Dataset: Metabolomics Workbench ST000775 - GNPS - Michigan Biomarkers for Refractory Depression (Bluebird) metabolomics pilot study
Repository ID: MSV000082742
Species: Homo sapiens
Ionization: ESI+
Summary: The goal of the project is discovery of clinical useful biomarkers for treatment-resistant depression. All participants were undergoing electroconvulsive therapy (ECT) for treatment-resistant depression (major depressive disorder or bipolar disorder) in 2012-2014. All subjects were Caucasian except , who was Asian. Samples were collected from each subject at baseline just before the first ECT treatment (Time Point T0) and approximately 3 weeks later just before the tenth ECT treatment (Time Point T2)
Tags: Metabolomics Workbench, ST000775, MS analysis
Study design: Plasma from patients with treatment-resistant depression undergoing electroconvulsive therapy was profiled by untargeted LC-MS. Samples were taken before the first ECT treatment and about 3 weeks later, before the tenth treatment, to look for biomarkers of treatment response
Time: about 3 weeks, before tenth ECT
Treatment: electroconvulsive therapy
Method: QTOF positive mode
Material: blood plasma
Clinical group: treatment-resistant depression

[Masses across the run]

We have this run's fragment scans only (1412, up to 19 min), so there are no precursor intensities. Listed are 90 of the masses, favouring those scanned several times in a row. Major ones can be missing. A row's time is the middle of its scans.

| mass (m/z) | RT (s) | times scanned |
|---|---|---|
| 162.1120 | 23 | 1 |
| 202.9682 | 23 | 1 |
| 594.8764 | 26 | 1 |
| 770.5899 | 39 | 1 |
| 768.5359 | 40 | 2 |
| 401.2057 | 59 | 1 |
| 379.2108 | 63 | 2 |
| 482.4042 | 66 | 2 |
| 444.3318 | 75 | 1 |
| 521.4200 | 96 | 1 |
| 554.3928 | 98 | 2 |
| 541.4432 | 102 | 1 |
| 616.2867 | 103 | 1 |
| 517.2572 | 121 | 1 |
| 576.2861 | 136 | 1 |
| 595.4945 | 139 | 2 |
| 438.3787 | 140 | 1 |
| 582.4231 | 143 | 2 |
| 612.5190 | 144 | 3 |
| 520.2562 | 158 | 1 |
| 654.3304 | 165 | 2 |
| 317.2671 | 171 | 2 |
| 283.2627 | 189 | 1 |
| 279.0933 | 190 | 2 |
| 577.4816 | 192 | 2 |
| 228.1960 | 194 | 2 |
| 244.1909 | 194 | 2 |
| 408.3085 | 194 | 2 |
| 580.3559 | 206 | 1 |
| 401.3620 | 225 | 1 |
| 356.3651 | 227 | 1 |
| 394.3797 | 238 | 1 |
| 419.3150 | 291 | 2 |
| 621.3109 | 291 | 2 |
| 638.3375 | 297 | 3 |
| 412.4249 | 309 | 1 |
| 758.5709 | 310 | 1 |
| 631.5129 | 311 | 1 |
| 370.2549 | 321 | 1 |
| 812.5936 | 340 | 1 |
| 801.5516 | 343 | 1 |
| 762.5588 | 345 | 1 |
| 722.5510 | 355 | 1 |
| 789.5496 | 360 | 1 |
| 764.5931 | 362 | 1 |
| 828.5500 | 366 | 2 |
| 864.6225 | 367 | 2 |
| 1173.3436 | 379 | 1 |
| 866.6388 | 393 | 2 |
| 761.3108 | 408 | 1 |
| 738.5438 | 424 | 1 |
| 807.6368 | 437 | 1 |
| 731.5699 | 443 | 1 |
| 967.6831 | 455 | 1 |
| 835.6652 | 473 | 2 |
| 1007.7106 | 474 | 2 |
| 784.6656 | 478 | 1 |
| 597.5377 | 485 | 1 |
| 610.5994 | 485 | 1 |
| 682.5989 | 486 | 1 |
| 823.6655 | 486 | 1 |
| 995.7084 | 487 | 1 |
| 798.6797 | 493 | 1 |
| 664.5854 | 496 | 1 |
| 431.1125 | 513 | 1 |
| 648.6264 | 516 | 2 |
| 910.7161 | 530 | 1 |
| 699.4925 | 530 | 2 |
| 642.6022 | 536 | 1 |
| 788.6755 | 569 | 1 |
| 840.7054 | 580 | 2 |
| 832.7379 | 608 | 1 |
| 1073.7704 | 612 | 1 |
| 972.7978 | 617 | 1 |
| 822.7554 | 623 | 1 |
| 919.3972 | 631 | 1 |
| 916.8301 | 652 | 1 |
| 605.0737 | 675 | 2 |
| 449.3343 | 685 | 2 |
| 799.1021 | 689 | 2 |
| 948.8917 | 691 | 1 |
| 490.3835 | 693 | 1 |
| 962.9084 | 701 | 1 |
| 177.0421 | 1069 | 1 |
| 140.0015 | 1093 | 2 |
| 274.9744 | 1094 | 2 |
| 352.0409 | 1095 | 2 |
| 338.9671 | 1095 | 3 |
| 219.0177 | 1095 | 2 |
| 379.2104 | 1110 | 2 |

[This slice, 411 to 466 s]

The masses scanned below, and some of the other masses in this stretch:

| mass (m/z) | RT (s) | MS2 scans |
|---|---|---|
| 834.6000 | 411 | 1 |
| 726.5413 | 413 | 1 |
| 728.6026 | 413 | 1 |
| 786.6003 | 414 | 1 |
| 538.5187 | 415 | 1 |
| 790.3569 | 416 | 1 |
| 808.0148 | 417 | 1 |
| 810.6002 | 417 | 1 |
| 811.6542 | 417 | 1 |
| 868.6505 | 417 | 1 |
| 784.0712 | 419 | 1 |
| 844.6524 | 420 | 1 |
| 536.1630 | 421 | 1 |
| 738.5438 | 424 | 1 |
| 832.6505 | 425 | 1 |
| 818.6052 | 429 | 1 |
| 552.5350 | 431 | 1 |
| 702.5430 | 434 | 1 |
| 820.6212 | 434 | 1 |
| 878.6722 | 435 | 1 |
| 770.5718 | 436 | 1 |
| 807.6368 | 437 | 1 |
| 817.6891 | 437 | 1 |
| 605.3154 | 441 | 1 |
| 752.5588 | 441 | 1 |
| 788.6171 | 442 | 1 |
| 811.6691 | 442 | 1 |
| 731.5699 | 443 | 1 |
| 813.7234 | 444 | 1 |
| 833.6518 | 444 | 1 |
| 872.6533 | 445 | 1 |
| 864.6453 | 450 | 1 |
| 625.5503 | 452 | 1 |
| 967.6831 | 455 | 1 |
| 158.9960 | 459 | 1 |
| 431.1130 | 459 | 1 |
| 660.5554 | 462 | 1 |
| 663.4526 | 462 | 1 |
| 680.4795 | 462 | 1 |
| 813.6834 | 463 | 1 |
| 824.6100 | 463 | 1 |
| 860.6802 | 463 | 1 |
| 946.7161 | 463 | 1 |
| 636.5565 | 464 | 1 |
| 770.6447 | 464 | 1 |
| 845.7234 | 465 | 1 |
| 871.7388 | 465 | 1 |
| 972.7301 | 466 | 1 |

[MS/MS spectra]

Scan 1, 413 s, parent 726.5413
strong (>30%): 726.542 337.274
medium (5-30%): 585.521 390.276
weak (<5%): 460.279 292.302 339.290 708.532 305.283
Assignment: Peaks explained: 390.276 C20H41NO4P+, 337.274 C21H37O3+. Lipid PE O-36:4 (C41H76NO7P, [M+H]+); chains and positions are not fixed. Estimated probability 0.99.

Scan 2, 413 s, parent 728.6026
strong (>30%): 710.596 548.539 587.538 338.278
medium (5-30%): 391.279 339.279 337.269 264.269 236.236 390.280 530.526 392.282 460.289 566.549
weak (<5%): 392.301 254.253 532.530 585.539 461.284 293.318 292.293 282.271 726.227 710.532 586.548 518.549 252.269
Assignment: Fragments: 710.596 C42H80NO7+, 587.538 C39H71O3+, 548.539 C36H70NO2+, 460.289 C23H42NO8+, 390.280 C27H36NO+, 264.269 C18H34N+. Likely formula C42H81NO8 ([M+H]+, ion C42H82NO8+). Estimated probability 0.87. Likely class: Sphingolipids.

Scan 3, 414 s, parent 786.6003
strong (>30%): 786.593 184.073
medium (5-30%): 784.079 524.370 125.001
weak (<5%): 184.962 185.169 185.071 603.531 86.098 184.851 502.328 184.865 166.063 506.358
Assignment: Level 3: PC 36:2 | C44H84NO8P | [M+H]+.

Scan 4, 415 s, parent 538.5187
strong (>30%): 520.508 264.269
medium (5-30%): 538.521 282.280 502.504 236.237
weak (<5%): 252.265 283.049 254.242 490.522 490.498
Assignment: Level 3: Cer 18:1;O2/16:0 | C34H67NO3 | [M+H]+.

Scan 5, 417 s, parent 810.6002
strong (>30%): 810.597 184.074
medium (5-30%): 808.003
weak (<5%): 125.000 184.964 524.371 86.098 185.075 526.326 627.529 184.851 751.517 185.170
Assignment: Level 3: PC 38:4 | C46H84NO8P | [M+H]+.

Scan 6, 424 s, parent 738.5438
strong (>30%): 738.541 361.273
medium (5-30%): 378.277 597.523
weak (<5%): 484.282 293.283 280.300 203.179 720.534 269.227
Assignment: Likely formula C42H76NO7P ([M+H]+, ion C42H77NO7P+). Estimated probability 0.99.

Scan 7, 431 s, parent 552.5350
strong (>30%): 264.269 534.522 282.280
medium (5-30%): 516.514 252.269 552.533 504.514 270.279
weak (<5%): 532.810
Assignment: Fragments are those of a ceramide. Mass fits Cer 18:1;O2/17:0, C35H69NO3, as [M+H]+.

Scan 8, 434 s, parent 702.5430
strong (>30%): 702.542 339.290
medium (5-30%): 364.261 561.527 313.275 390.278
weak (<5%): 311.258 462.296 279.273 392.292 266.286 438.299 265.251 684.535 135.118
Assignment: Likely formula C39H76NO7P ([M+H]+, ion C39H77NO7P+). Estimated probability 1.00.

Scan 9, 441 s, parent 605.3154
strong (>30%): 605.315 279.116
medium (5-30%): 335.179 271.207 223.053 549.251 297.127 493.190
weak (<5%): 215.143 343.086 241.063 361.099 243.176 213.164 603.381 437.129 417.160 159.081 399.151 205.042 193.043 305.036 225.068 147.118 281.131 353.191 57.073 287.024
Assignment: Tentative: Bis (2,4-di-tert-butylphenyl) pentaerythritol diphosphite (C33H50O6P2, [M+H]+), CC(C)(C)c1ccc(OP2OCC3(CO2)COP(Oc2ccc(C(C)(C)C)cc2C(C)(C)C)OC3)c(C(C)(C)C)c1, or a close isomer.

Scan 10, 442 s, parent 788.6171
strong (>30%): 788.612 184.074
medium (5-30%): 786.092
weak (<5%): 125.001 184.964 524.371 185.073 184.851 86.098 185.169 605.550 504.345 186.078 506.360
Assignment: Assigned ions: 524.371 C26H55NO7P+, 184.074 C5H15NO4P+, 125.001 C2H6O4P+. [M+H]+ of PC 36:1, C44H86NO8P (rule-based lipid annotation). Only the total of carbons and double bonds is known.

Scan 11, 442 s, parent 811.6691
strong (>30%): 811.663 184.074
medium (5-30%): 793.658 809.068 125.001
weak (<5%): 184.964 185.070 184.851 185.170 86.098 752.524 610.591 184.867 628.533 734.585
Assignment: [M+H]+ of SM 42:3;O2, C47H91N2O6P (rule-based lipid annotation).

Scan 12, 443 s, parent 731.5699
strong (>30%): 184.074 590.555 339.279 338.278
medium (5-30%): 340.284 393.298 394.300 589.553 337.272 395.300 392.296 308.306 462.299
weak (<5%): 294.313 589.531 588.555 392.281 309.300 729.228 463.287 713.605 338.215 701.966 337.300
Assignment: Ion formula probably C40H80N2O7P+. Estimated probability 0.59.

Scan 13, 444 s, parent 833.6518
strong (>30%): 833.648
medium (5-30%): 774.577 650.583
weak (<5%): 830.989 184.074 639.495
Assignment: Appears at about the same time as scan 11, and together they fit one molecule, C47H91N2O6P, as [M+H]+ there and [M+Na]+ here. Lipid SM 42:3;O2 (C47H91N2O6P, [M+Na]+); chains and positions are not fixed. Estimated probability 0.97.

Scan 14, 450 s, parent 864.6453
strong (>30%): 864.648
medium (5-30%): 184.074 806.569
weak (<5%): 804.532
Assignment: Fragments: 806.569 C46H81NO8P+, 184.074 C5H15NO4P+. Likely formula C50H90NO8P ([M+H]+, ion C50H91NO8P+). Estimated probability 0.82. Likely class: Glycerophospholipids.

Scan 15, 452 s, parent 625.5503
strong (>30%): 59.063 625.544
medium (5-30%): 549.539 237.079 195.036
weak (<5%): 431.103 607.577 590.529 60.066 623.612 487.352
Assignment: The ion is C37H73N2O5+. This ion alone may not settle the call.

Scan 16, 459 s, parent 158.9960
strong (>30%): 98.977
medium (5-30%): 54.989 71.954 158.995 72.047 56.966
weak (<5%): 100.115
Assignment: Reads as inorganic or metal-containing ion. Estimated probability 0.80.

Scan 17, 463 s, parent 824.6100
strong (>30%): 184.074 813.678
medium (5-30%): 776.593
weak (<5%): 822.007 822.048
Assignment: Ion formula probably C45H88NNaO8P+. This ion alone may not settle the call. Estimated probability 0.77.

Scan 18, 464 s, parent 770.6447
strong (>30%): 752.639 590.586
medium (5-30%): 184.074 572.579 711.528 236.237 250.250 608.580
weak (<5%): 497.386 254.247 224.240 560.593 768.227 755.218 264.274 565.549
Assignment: Assigned product ions: 752.639 C45H86NO7+, 590.586 C39H76NO2+. Likely the lipid HexCer 39:1;O2 (C45H87NO8, [M+H]+). Estimated probability 0.88.

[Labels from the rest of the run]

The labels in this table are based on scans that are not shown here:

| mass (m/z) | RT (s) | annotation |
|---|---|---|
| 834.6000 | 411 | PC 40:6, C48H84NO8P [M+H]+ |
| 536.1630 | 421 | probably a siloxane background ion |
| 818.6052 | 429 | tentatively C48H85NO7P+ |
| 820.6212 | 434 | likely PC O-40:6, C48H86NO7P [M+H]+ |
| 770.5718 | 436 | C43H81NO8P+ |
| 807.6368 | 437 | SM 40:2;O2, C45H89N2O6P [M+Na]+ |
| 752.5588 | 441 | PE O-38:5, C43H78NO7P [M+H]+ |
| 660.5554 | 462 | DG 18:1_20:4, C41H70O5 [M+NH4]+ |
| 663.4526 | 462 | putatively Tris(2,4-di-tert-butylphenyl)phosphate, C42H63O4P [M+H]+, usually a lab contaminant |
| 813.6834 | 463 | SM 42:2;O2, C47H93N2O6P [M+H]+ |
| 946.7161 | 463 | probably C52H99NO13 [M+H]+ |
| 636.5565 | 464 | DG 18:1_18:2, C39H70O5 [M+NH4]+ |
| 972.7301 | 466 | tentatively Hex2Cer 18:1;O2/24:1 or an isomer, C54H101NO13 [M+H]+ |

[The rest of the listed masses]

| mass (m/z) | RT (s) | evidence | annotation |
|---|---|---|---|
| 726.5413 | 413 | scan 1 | PE O-36:4, C41H76NO7P [M+H]+ |
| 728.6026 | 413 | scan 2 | probably C42H81NO8 [M+H]+ |
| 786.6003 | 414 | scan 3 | PC 36:2, C44H84NO8P [M+H]+ |
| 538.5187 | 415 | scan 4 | Cer 18:1;O2/16:0, C34H67NO3 [M+H]+ |
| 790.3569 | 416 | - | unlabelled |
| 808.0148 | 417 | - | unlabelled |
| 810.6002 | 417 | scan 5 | PC 38:4, C46H84NO8P [M+H]+ |
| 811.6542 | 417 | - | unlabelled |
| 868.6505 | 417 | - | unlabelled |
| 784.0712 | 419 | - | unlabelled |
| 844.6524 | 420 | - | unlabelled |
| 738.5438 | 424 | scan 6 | probably C42H76NO7P [M+H]+ |
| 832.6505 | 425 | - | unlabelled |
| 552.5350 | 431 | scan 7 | Cer 18:1;O2/17:0, C35H69NO3 [M+H]+ |
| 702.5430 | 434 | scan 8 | probably C39H76NO7P [M+H]+ |
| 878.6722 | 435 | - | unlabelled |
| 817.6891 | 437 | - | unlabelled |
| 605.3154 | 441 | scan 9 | tentatively Bis (2,4-di-tert-butylphenyl) pentaerythritol diphosphite or an isomer, C33H50O6P2 [M+H]+, usually a lab contaminant |
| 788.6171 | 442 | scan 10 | PC 36:1, C44H86NO8P [M+H]+ |
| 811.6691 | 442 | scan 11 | SM 42:3;O2, C47H91N2O6P [M+H]+ |
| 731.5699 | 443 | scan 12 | tentatively C40H80N2O7P+ |
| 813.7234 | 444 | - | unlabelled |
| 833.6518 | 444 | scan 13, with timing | probably [M+Na]+ of the molecule that gives 811.6691 (SM 42:3;O2) |
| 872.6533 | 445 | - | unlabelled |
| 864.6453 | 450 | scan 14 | probably C50H90NO8P [M+H]+ |
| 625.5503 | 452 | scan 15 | probably C37H73N2O5+ |
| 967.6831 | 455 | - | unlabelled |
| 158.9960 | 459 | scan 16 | probably an inorganic or metal-containing ion |
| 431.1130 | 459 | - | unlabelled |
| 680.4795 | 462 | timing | probably [M+NH4]+ of the molecule that gives 663.4526 (putatively Tris(2,4-di-tert-butylphenyl)phosphate), usually a lab contaminant |
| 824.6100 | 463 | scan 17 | tentatively C45H88NNaO8P+ |
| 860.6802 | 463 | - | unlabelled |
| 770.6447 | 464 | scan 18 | likely HexCer 39:1;O2, C45H87NO8 [M+H]+ |
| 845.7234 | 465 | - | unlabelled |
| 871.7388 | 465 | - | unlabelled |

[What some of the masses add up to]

- At 442 s, 2 masses probably come from one molecule, SM 42:3;O2 (C47H91N2O6P): 811.6691 [M+H]+ and 833.6518 [M+Na]+.
- At 462 s, 2 masses probably come from one molecule, putatively Tris(2,4-di-tert-butylphenyl)phosphate (C42H63O4P), usually a lab contaminant: 663.4526 [M+H]+ and 680.4795 [M+NH4]+.